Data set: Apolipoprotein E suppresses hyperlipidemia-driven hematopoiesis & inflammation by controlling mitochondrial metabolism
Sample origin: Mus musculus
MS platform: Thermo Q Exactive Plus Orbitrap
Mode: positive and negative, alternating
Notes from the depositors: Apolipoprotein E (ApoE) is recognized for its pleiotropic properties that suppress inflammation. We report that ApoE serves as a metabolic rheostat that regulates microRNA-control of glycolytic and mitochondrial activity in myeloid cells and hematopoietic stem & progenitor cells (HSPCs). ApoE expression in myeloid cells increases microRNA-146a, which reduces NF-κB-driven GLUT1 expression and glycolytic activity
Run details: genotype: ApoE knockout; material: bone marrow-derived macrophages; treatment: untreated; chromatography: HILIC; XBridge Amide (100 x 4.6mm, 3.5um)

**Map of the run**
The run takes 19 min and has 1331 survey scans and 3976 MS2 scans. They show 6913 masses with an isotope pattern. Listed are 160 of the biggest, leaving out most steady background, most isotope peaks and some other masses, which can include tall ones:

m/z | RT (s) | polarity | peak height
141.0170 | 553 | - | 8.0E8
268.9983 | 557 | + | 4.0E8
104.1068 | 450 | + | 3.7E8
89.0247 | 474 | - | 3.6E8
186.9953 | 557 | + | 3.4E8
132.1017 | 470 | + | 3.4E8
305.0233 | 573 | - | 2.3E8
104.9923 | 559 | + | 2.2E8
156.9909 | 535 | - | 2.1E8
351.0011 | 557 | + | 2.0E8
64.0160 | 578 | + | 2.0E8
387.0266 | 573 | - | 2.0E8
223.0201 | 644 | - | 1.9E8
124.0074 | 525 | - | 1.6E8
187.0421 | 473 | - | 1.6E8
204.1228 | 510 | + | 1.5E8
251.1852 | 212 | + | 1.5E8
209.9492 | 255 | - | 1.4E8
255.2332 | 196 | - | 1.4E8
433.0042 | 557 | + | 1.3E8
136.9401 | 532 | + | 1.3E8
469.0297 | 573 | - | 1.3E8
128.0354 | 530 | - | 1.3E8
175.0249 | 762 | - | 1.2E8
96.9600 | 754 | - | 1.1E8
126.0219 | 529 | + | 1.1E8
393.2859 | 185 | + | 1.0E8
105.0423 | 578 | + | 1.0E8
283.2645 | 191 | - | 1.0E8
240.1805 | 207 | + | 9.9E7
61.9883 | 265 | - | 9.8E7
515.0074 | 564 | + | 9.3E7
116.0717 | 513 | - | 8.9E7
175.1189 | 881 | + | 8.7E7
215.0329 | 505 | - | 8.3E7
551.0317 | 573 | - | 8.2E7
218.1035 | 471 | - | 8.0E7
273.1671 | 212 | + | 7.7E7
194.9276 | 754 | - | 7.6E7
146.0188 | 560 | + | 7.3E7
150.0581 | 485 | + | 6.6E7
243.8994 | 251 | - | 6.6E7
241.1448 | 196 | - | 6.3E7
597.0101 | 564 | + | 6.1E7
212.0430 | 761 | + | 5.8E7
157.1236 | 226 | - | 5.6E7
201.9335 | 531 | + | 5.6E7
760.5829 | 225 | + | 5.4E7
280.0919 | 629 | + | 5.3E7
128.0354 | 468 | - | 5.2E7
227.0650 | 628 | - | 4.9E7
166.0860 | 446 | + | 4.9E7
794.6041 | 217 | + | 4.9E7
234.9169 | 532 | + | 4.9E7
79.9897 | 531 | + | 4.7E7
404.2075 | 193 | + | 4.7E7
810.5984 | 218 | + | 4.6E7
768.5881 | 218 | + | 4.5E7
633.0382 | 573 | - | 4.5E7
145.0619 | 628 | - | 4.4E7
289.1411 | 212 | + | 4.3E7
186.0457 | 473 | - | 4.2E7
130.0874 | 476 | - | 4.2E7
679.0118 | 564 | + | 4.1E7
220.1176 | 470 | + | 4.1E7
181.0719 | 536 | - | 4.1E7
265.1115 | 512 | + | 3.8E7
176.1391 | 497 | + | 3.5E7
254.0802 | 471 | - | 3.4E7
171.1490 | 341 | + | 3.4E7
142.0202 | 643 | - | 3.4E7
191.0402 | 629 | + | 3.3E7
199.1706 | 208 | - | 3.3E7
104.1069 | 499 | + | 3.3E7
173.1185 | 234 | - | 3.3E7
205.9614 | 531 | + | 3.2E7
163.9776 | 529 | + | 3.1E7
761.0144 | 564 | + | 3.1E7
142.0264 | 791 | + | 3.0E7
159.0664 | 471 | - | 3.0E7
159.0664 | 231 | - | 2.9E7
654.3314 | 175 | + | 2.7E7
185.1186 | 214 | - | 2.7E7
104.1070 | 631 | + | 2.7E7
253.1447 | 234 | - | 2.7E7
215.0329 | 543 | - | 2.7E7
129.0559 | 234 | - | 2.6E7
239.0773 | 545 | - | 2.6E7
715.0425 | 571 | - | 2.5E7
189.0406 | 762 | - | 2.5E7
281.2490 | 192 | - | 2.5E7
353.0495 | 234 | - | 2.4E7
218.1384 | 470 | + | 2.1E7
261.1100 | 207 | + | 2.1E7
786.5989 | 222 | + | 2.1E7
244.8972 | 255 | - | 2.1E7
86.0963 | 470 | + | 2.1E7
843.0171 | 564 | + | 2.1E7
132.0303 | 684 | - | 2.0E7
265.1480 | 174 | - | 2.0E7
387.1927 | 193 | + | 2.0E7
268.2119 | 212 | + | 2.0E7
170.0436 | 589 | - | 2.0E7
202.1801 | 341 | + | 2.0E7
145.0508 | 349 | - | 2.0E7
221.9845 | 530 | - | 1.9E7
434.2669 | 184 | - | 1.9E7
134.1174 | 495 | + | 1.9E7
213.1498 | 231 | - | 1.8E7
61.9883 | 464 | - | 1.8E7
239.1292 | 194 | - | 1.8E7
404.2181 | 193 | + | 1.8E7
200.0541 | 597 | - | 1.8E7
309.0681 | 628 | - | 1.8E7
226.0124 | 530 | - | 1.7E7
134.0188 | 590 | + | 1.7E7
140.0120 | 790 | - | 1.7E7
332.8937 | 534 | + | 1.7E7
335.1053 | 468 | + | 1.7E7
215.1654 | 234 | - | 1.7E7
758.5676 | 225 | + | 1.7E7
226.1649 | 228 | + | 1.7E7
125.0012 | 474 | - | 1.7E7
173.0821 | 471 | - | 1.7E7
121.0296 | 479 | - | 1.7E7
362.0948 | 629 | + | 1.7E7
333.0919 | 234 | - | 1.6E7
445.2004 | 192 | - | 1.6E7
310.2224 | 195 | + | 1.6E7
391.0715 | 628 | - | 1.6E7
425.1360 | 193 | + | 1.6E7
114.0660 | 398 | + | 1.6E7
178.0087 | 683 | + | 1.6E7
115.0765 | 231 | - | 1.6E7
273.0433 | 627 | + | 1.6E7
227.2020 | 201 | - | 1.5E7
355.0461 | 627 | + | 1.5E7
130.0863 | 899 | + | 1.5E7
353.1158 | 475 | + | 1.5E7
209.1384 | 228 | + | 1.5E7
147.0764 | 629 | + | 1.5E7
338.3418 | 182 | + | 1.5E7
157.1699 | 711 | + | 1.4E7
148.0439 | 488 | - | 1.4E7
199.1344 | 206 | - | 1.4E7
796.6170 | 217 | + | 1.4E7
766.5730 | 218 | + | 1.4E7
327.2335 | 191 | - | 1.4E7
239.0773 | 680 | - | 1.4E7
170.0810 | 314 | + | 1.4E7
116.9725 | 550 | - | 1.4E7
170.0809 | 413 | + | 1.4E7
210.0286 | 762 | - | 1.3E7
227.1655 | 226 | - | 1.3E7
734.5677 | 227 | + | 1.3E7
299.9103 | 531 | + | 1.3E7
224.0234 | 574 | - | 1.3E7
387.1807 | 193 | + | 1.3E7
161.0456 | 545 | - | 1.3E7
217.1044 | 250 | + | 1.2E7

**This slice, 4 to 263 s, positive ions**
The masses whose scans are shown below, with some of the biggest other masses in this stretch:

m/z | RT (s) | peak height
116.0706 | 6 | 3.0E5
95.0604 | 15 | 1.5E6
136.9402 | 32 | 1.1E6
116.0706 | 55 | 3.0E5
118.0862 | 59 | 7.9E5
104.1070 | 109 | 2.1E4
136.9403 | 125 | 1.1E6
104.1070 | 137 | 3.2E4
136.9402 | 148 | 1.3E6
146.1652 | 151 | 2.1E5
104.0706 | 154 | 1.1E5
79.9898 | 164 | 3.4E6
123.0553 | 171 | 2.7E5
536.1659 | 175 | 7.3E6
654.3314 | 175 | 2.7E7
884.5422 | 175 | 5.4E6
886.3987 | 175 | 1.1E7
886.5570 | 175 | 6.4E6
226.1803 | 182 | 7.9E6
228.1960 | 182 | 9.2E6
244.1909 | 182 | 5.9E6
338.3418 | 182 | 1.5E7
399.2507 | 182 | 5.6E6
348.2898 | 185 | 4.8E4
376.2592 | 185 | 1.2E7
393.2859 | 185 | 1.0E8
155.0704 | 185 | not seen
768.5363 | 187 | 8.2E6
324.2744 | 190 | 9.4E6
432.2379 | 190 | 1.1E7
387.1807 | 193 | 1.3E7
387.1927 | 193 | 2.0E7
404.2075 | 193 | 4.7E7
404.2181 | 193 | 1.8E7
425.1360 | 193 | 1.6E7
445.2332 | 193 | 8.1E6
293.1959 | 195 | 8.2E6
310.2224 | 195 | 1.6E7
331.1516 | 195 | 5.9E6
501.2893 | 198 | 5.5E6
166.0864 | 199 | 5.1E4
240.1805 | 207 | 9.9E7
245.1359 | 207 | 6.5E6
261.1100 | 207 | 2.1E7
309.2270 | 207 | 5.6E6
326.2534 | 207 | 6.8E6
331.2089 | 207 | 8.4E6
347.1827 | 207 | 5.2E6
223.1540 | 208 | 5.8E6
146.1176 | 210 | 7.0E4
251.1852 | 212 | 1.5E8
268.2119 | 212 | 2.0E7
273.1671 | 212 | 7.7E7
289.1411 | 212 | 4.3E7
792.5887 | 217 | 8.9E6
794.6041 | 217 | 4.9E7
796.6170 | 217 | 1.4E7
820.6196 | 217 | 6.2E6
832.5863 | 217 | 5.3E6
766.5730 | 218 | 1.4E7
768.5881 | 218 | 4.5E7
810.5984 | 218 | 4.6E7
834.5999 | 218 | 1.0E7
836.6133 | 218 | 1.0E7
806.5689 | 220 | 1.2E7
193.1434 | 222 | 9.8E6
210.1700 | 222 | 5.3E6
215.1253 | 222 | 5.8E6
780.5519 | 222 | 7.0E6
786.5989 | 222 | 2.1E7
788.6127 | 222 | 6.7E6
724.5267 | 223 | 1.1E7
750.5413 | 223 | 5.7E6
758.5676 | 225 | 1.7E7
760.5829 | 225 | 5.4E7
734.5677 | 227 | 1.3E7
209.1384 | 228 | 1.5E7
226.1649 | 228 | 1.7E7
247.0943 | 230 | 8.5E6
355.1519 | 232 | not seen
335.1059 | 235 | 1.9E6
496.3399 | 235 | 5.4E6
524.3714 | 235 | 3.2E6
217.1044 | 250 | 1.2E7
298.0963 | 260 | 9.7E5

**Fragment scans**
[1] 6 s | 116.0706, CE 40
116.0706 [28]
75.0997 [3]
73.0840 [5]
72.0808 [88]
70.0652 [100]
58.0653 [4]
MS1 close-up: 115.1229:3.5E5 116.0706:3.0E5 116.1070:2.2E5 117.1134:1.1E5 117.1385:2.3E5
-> C5H9NO2, seen as [M+H]+; assigned to Proline, O=C(O)C1CCCN1. Likely class: Carboxylic acids and derivatives.
Chance of each structure for C5H9NO2 [M+H]+:
- Proline, O=C(O)C1CCCN1 94%
- none of these 6%
Fragment ions:
- 70.0652 = C4H8N+ pyrrolinium (proline/pyrrolidine immonium)
- 72.0808 = C4H10N+
- 116.0706 = precursor

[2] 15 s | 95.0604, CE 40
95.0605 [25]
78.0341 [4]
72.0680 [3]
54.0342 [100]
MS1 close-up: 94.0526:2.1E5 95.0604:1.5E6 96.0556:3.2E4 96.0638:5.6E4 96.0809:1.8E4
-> The ion is C5H7N2+. Possibly formed in the source.
Fragment ions:
- 54.0342 = C3H4N+
- 95.0605 = precursor

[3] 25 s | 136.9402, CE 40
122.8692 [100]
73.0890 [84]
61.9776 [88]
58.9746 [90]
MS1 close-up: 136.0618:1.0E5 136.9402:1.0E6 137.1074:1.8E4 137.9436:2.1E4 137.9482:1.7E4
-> Reads as inorganic or metal-containing ion.

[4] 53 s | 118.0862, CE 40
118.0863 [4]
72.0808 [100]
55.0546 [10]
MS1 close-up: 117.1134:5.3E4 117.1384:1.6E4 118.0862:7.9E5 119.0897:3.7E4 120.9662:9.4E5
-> The ion is C5H12NO2+. Likely class: Carboxylic acids and derivatives.
Fragment ions:
- 55.0546 = C4H7+
- 72.0808 = C4H10N+
- 118.0863 = precursor

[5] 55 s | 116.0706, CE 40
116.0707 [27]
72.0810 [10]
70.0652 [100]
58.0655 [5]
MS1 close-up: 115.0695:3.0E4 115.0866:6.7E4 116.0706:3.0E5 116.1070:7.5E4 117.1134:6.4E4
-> The ion is C5H10NO2+. Likely class: Carboxylic acids and derivatives.
Chance of each structure for C5H9NO2 [M+H]+:
- Proline, O=C(O)C1CCCN1 36%
- Allylglycine, C=CCC(N)C(=O)O 4%
- none of these 60%
Fragment ions:
- 58.0655 = C3H8N+
- 70.0652 = C4H8N+
- 72.0810 = C4H10N+
- 116.0707 = precursor

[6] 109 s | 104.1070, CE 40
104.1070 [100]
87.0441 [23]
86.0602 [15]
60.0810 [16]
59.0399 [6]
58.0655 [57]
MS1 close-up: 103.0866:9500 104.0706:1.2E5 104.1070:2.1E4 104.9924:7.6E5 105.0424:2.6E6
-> The ion is C5H14NO+.
Fragment ions:
- 58.0655 = C3H8N+
- 60.0810 = C3H10N+
- 104.1070 = precursor

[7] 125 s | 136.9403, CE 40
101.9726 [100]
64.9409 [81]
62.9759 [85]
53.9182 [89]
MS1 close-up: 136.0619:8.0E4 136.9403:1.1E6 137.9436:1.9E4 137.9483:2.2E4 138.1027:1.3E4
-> Reads as inorganic or metal-containing ion.

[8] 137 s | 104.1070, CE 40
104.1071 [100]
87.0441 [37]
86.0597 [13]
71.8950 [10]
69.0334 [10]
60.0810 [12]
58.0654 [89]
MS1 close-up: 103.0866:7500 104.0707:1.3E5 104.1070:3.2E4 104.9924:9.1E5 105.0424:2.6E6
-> Likely Choline, C[N+](C)(C)CCO or a close isomer (C5H14NO, [M]+). Likely class: Organonitrogen compounds. The spectrum may be mixed.
Chance of each structure for C5H14NO [M]+:
- Choline, C[N+](C)(C)CCO 47%
- none of these 53%
Fragment ions:
- 58.0654 = C3H8N+
- 60.0810 = C3H10N+
- 104.1071 = precursor

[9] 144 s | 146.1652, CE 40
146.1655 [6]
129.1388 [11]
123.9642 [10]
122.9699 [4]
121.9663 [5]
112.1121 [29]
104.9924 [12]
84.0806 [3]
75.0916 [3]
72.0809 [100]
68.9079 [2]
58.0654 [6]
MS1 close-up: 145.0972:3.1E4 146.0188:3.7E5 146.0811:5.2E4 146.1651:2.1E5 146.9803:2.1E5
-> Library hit: spermidine; C7H19N3; [M+H]+; NCCCCNCCCN. Compound class: Organonitrogen compounds.
Fragment ions:
- 58.0654 = C3H8N+
- 72.0809 = C4H10N+
- 75.0916 = C3H11N2+
- 129.1388 = C7H17N2+
- 146.1655 = precursor

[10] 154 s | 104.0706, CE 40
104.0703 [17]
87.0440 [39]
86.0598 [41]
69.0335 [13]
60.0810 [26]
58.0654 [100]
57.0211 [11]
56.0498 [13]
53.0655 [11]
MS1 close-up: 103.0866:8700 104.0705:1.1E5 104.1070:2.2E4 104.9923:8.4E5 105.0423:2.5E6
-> Ion C4H10NO2+, likely [M+H]+ of C4H9NO2; structure open.
Fragment ions:
- 56.0498 = C3H6N+
- 58.0654 = C3H8N+
- 60.0810 = C3H10N+
- 69.0335 = C4H5O+
- 86.0598 = C4H8NO+
- 87.0440 = C4H7O2+
- 104.0703 = precursor

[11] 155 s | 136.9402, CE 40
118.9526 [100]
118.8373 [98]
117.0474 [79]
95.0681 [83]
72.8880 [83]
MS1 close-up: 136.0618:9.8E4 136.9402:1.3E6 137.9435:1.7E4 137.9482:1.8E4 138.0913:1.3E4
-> Reads as inorganic or metal-containing ion.

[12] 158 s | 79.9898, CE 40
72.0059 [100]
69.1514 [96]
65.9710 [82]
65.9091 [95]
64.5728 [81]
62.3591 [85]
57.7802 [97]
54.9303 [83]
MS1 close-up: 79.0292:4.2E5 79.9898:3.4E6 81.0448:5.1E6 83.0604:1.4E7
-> Reads as inorganic or metal-containing ion.

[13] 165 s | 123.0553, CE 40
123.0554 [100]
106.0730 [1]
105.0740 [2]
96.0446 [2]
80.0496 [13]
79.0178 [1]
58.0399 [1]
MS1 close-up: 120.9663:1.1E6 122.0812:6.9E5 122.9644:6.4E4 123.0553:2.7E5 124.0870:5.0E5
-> C6H6N2O, seen as [M+H]+; assigned to Nicotinamide, NC(=O)c1cccnc1. Likely class: Pyridines and derivatives.
Chance of each structure for C6H6N2O [M+H]+:
- Nicotinamide, NC(=O)c1cccnc1 91%
- none of these 9%
Fragment ions:
- 79.0178 = C5H3O+
- 80.0496 = C5H6N+
- 96.0446 = C5H6NO+
- 123.0554 = precursor

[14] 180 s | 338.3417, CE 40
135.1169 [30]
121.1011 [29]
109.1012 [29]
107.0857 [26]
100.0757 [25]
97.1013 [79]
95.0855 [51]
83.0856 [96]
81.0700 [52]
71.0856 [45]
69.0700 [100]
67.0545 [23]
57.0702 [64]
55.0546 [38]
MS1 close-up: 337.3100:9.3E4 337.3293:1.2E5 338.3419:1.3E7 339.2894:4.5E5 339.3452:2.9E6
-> Ion C22H44NO+, likely [M+H]+ of C22H43NO; structure open. Likely class: Fatty Acyls.
Fragment ions:
- 55.0546 = C4H7+
- 57.0702 = C4H9+
- 67.0545 = C5H7+
- 69.0700 = C5H9+
- 71.0856 = C5H11+
- 81.0700 = C6H9+
- 83.0856 = C6H11+
- 95.0855 = C7H11+
- 97.1013 = C7H13+
- 100.0757 = C5H10NO+
- 107.0857 = C8H11+
- 109.1012 = C8H13+
- 121.1011 = C9H13+
- 135.1169 = C10H15+

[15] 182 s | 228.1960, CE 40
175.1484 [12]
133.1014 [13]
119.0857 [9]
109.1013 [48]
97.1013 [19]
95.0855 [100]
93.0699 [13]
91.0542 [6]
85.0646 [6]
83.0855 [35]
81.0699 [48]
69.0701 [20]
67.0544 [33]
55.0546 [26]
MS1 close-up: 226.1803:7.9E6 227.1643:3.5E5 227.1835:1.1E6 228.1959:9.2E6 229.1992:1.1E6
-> The ion is C13H26NO2+. Likely class: Fatty Acyls.
Fragment ions:
- 55.0546 = C4H7+
- 67.0544 = C5H7+
- 69.0701 = C5H9+
- 81.0699 = C6H9+
- 83.0855 = C6H11+
- 85.0646 = C5H9O+
- 91.0542 = C7H7+
- 93.0699 = C7H9+
- 95.0855 = C7H11+
- 97.1013 = C7H13+
- 109.1013 = C8H13+
- 119.0857 = C9H11+
- 133.1014 = C10H13+
- 175.1484 = C13H19+

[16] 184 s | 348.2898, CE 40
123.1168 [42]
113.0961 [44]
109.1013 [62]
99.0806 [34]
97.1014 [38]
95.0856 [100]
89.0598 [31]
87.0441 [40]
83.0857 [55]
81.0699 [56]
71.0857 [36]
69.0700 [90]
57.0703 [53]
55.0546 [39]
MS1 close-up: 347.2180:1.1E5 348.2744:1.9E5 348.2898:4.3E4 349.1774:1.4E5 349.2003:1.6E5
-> The ion is C22H38NO2+.
Fragment ions:
- 55.0546 = C4H7+
- 57.0703 = C4H9+
- 69.0700 = C5H9+
- 71.0857 = C5H11+
- 81.0699 = C6H9+
- 83.0857 = C6H11+
- 87.0441 = C4H7O2+
- 95.0856 = C7H11+
- 97.1014 = C7H13+
- 99.0806 = C6H11O+
- 109.1013 = C8H13+
- 113.0961 = C7H13O+
- 123.1168 = C9H15+

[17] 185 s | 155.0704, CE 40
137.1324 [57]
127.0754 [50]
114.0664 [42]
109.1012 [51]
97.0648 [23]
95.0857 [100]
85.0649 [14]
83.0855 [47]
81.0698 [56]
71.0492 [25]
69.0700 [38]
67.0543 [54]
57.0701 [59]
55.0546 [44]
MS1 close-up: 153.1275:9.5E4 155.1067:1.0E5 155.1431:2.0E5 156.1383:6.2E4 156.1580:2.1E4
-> The ion is C8H11O3+.
Chance of each structure for C8H10O3 [M+H]+:
- hexahydrophthalic anhydride, O=C1OC(=O)C2CCCCC12 7%
- Hydroxytyrosol, OCCc1ccc(O)c(O)c1 6%
- none of these 87%
Fragment ions:
- 55.0546 = C4H7+
- 57.0701 = C4H9+
- 67.0543 = C5H7+
- 69.0700 = C5H9+
- 71.0492 = C4H7O+
- 81.0698 = C6H9+
- 83.0855 = C6H11+
- 85.0649 = C5H9O+
- 97.0648 = C6H9O+
- 127.0754 = C7H11O2+

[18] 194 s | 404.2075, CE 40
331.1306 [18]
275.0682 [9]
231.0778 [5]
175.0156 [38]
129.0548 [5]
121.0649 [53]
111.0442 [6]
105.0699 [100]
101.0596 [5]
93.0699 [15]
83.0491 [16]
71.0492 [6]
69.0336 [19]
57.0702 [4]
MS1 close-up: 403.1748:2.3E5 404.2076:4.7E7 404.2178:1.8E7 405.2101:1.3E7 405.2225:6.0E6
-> Ion C22H30NO6+, likely [M+NH4]+ of C22H26O6; structure open.
Chance of each structure for C22H26O6 [M+NH4]+:
- Cc1ccc(C2OC3COC(c4ccc(C)cc4)OC3C(C(O)CO)O2)cc1 40%
- Cc1ccc(C2OCC(C(O)C(O)C3COC(c4ccc(C)cc4)O3)O2)cc1 9%
- Cc1ccccc1C1OC2COC(c3ccccc3C)OC2C(C(O)CO)O1 4%
- Cc1ccc(C2OCC(C3OC(c4ccc(C)cc4)OC3C(O)CO)O2)cc1 3%
- none of these 44%
Fragment ions:
- 69.0336 = C4H5O+
- 71.0492 = C4H7O+
- 83.0491 = C5H7O+
- 93.0699 = C7H9+
- 101.0596 = C5H9O2+
- 105.0699 = C8H9+
- 111.0442 = C6H7O2+
- 121.0649 = C8H9O+
- 129.0548 = C6H9O3+

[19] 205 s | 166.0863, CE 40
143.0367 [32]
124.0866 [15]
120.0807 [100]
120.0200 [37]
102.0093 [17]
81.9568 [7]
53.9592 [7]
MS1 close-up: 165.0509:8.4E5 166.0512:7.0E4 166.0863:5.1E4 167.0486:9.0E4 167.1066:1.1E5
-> Ion C9H12NO2+, likely [M+H]+ of C9H11NO2; structure open.
Chance of each structure for C9H11NO2 [M+H]+:
- Phenylalanine, NC(Cc1ccccc1)C(=O)O 35%
- none of these 65%
Fragment ions:
- 120.0200 = C7H4O2+•
- 120.0807 = C8H10N+

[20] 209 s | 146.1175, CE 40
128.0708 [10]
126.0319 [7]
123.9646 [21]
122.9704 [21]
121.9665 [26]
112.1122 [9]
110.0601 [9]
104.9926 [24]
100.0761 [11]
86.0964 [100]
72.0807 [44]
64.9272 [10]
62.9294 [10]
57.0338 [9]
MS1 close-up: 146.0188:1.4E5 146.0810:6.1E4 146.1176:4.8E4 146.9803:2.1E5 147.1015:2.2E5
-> The ion is C7H16NO2+.
Fragment ions:
- 57.0338 = C3H5O+
- 72.0807 = C4H10N+
- 86.0964 = C5H12N+
- 100.0761 = C5H10NO+

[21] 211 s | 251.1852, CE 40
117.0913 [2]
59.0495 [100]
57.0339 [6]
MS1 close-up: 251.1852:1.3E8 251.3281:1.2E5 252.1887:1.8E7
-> [M+H]+ of C12H26O5; best candidate, uncertain: Tetrapropylene glycol, CC(O)COC(C)COC(C)COC(C)CO. Likely class: Organooxygen compounds.
Chance of each structure for C12H26O5 [M+H]+:
- Tetrapropylene glycol, CC(O)COC(C)COC(C)COC(C)CO 52%
- CC(O)COCC(C)OC(C)COCC(C)O 7%
- 1-[2-[2-(2-hydroxypropoxy)propoxy]propoxy]propan-2-ol, CC(O)COCC(C)OCC(C)OCC(C)O 6%
- 3-[3-[3-(3-hydroxypropoxy)propoxy]propoxy]propan-1-ol, OCCCOCCCOCCCOCCCO 4%
- none of these 31%
Fragment ions:
- 57.0339 = C3H5O+
- 59.0495 = C3H7O+

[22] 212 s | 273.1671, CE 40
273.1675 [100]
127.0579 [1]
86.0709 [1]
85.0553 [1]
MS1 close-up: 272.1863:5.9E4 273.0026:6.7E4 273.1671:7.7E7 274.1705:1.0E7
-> Appears at about the same time as scan 21, and together they fit one molecule, C12H26O5, as [M+H]+ there and [M+Na]+ here. That would make the ion C12H26NaO5+.

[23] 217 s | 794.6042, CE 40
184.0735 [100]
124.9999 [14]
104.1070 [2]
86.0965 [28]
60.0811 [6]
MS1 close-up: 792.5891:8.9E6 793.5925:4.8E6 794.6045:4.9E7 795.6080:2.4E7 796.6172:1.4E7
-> ether phosphatidylcholine; PC O-38:5; C46H84NO7P; [M+H]+.
Fragment ions:
- 60.0811 = C3H10N+
- 86.0965 = C5H12N+
- 124.9999 = C2H6O4P+
- 184.0735 = C5H15NO4P+

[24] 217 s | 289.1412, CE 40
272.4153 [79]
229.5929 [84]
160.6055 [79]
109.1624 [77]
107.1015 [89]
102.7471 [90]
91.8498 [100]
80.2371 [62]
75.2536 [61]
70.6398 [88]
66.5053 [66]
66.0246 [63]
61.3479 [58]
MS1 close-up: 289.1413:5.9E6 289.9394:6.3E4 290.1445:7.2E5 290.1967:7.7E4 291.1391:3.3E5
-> Appears at about the same time as scan 21, and the two masses fit one molecule, C12H26O5, as [M+H]+ there and [M+K]+ here. So this ion is probably C12H26KO5+.

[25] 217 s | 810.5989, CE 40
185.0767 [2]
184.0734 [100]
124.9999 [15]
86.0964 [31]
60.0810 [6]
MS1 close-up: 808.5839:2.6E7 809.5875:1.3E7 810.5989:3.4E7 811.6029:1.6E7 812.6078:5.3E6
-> PC 38:4, C46H84NO8P, [M+H]+; phosphatidylcholine by its class-specific fragments. Only the total of carbons and double bonds is known.
Fragment ions:
- 60.0810 = C3H10N+
- 86.0964 = C5H12N+
- 124.9999 = C2H6O4P+
- 184.0734 = C5H15NO4P+

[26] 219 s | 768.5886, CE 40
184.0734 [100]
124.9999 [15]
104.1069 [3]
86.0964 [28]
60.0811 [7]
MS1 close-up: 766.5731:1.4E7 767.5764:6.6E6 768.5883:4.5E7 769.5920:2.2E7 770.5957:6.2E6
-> Lipid: PC O-36:4 (C44H82NO7P, [M+H]+).
Fragment ions:
- 60.0811 = C3H10N+
- 86.0964 = C5H12N+
- 124.9999 = C2H6O4P+
- 184.0734 = C5H15NO4P+

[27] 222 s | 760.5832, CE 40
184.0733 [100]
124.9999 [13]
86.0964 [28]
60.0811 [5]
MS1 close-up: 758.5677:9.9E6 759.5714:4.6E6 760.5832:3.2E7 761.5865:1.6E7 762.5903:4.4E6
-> Fragments are those of a phosphatidylcholine. Mass fits PC 34:1, C42H82NO8P, as [M+H]+.
Fragment ions:
- 60.0811 = C3H10N+
- 86.0964 = C5H12N+
- 124.9999 = C2H6O4P+
- 184.0733 = C5H15NO4P+

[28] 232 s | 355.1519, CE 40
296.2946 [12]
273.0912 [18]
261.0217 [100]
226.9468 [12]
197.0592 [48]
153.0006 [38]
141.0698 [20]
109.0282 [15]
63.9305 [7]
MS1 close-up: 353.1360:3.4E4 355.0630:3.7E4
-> By mass alone: 141.0698 C11H9+, 109.0282 C6H5O2+. No confident formula. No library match.

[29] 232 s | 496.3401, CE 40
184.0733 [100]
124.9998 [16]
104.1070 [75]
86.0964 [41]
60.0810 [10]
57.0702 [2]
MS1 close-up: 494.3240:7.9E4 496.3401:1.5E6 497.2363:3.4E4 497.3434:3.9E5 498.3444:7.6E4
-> Lipid: LPC 16:0 (C24H50NO7P, [M+H]+).
Fragment ions:
- 60.0810 = C3H10N+
- 86.0964 = C5H12N+
- 104.1070 = C5H14NO+
- 124.9998 = C2H6O4P+
- 184.0733 = C5H15NO4P+

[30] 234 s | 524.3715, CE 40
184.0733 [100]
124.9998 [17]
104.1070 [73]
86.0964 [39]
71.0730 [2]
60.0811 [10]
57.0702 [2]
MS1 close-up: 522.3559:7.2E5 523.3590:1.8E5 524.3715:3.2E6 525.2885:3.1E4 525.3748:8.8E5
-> lysophosphatidylcholine; LPC 18:0; C26H54NO7P; [M+H]+.
Fragment ions:
- 60.0811 = C3H10N+
- 86.0964 = C5H12N+
- 104.1070 = C5H14NO+
- 124.9998 = C2H6O4P+
- 184.0733 = C5H15NO4P+

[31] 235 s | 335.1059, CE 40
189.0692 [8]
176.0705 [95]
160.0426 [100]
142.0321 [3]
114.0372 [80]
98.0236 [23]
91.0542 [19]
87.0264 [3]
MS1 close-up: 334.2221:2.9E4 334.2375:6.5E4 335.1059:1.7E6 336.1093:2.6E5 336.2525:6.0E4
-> [M+H]+, C16H18N2O4S, CC1(C)SC2C(NC(=O)Cc3ccccc3)C(=O)N2C1C(=O)O, Penicillin G [level 2]. Compound class: Carboxylic acids and derivatives.
Fragment ions:
- 87.0264 = C4H7S+
- 91.0542 = C7H7+ benzyl/tropylium
- 98.0236 = C4H4NO2+
- 114.0372 = C5H8NS+
- 142.0321 = C6H8NOS+
- 160.0426 = C6H10NO2S+
- 176.0705 = C10H10NO2+

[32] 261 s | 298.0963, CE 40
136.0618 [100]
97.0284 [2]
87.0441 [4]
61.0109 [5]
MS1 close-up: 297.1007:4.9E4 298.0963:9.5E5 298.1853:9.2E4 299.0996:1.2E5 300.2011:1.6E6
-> 5'-methylthioadenosine, C11H15N5O3S, [M+H]+, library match (level 2). SMILES S(C)CC1OC(n2cnc3c(N)ncnc32)C(O)C1O. Belongs to Nucleosides, nucleotides, and analogues > 5-deoxyribonucleosides.
Fragment ions:
- 61.0109 = C2H5S+
- 97.0284 = C5H5O2+
- 136.0618 = C5H6N5+ protonated adenine

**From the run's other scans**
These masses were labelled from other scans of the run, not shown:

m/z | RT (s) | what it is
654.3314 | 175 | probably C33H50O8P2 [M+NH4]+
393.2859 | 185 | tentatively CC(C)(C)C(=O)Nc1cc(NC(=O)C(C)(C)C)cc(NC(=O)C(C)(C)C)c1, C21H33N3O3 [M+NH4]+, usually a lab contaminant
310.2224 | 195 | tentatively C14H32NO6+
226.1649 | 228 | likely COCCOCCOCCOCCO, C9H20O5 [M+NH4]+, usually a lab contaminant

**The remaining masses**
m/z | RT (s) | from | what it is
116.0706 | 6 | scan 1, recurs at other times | Proline, C5H9NO2 [M+H]+ (perhaps background, or a peak's tail)
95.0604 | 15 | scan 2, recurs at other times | C5H7N2+ (perhaps background, or a peak's tail)
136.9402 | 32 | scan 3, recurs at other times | probably an inorganic or metal-containing ion (perhaps background, or a peak's tail)
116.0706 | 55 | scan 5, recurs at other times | C5H10NO2+ (perhaps background, or a peak's tail)
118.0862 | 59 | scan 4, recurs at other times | C5H12NO2+ (perhaps background, or a peak's tail)
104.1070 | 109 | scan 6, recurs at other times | C5H14NO+ (perhaps background, or a peak's tail)
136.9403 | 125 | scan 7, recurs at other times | probably an inorganic or metal-containing ion (perhaps background, or a peak's tail)
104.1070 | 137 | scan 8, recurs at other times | likely Choline or an isomer, C5H14NO [M]+ (the spectrum may be mixed) (perhaps background, or a peak's tail)
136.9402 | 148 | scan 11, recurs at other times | probably an inorganic or metal-containing ion (perhaps background, or a peak's tail)
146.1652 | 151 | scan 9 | putatively spermidine, C7H19N3 [M+H]+
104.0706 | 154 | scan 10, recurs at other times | probably C4H9NO2 [M+H]+ (perhaps background, or a peak's tail)
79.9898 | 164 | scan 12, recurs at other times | probably an inorganic or metal-containing ion (perhaps background, or a peak's tail)
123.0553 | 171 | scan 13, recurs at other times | Nicotinamide, C6H6N2O [M+H]+ (perhaps background, or a peak's tail)
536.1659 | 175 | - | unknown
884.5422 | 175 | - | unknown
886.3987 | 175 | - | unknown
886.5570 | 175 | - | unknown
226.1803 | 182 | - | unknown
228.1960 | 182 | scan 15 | C13H26NO2+
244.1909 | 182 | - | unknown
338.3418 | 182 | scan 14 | probably C22H43NO [M+H]+
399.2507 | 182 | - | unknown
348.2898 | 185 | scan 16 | C22H38NO2+
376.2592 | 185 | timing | probably [M+H]+ of the molecule that gives 393.2859 (C21H33N3O3), usually a lab contaminant
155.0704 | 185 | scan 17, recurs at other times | C8H11O3+ (not in the survey scan, so doubtful) (perhaps background, or a peak's tail)
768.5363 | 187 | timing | probably [2M+NH4]+ of the molecule that gives 393.2859 (C21H33N3O3), usually a lab contaminant
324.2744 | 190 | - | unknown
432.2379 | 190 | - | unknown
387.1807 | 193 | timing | probably [M+H]+ of the molecule that gives 404.2075 (C22H26O6)
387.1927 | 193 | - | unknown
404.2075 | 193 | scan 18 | probably C22H26O6 [M+NH4]+
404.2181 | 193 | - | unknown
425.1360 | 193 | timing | probably [M+K]+ of the molecule that gives 404.2075 (C22H26O6)
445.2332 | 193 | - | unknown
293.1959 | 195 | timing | probably [M+H]+ of the molecule that gives 310.2224 (tentatively C14H28O6)
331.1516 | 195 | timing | probably [M+K]+ of the molecule that gives 310.2224 (tentatively C14H28O6)
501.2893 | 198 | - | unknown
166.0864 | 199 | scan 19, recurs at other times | probably C9H11NO2 [M+H]+ (perhaps background, or a peak's tail)
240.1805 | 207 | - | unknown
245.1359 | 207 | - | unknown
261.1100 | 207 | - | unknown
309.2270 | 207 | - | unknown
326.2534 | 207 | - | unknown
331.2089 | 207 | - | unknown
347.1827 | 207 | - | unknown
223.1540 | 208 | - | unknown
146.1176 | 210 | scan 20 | C7H16NO2+
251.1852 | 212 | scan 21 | tentatively Tetrapropylene glycol, C12H26O5 [M+H]+, usually a lab contaminant
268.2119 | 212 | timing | probably [M+NH4]+ of the molecule that gives 251.1852 (tentatively Tetrapropylene glycol), usually a lab contaminant
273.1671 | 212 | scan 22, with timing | probably [M+Na]+ of the molecule that gives 251.1852 (tentatively Tetrapropylene glycol), usually a lab contaminant
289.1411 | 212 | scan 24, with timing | probably [M+K]+ of the molecule that gives 251.1852 (tentatively Tetrapropylene glycol), usually a lab contaminant
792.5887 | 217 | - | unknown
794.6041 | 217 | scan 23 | PC O-38:5, C46H84NO7P [M+H]+
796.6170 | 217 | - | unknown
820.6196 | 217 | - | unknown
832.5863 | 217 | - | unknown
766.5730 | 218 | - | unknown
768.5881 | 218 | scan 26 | PC O-36:4, C44H82NO7P [M+H]+
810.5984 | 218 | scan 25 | PC 38:4, C46H84NO8P [M+H]+
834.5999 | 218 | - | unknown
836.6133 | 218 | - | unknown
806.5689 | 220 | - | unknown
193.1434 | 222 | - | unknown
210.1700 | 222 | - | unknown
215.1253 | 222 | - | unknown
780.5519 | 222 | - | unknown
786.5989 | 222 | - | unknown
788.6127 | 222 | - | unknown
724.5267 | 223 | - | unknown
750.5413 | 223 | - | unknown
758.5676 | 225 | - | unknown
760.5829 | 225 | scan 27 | PC 34:1, C42H82NO8P [M+H]+
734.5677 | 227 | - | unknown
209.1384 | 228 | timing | probably [M+H]+ of the molecule that gives 226.1649 (likely COCCOCCOCCOCCO), usually a lab contaminant
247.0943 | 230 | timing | probably [M+K]+ of the molecule that gives 226.1649 (likely COCCOCCOCCOCCO), usually a lab contaminant
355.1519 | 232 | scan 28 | unknown
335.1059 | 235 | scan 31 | putatively Penicillin G, C16H18N2O4S [M+H]+
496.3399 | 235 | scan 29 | LPC 16:0, C24H50NO7P [M+H]+
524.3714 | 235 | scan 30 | LPC 18:0, C26H54NO7P [M+H]+
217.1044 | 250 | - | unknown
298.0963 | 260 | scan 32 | putatively 5'-methylthioadenosine, C11H15N5O3S [M+H]+

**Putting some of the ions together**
- At 185 s, 3 masses probably come from one molecule, tentatively CC(C)(C)C(=O)Nc1cc(NC(=O)C(C)(C)C)cc(NC(=O)C(C)(C)C)c1 (C21H33N3O3), usually a lab contaminant: 393.2859 [M+NH4]+, 376.2592 [M+H]+ and 768.5363 [2M+NH4]+.
- At 193 s, 3 masses probably come from one molecule, C22H26O6: 404.2075 [M+NH4]+, 387.1807 [M+H]+ and 425.1360 [M+K]+.
- At 195 s, 3 masses probably come from one molecule, C14H28O6: 310.2224 [M+NH4]+, 293.1959 [M+H]+ and 331.1516 [M+K]+.
- At 212 s, 4 masses probably come from one molecule, tentatively Tetrapropylene glycol (C12H26O5), usually a lab contaminant: 251.1852 [M+H]+, 273.1671 [M+Na]+, 268.2119 [M+NH4]+ and 289.1411 [M+K]+.
- At 228 s, 3 masses probably come from one molecule, likely COCCOCCOCCOCCO (C9H20O5), usually a lab contaminant: 226.1649 [M+NH4]+, 209.1384 [M+H]+ and 247.0943 [M+K]+.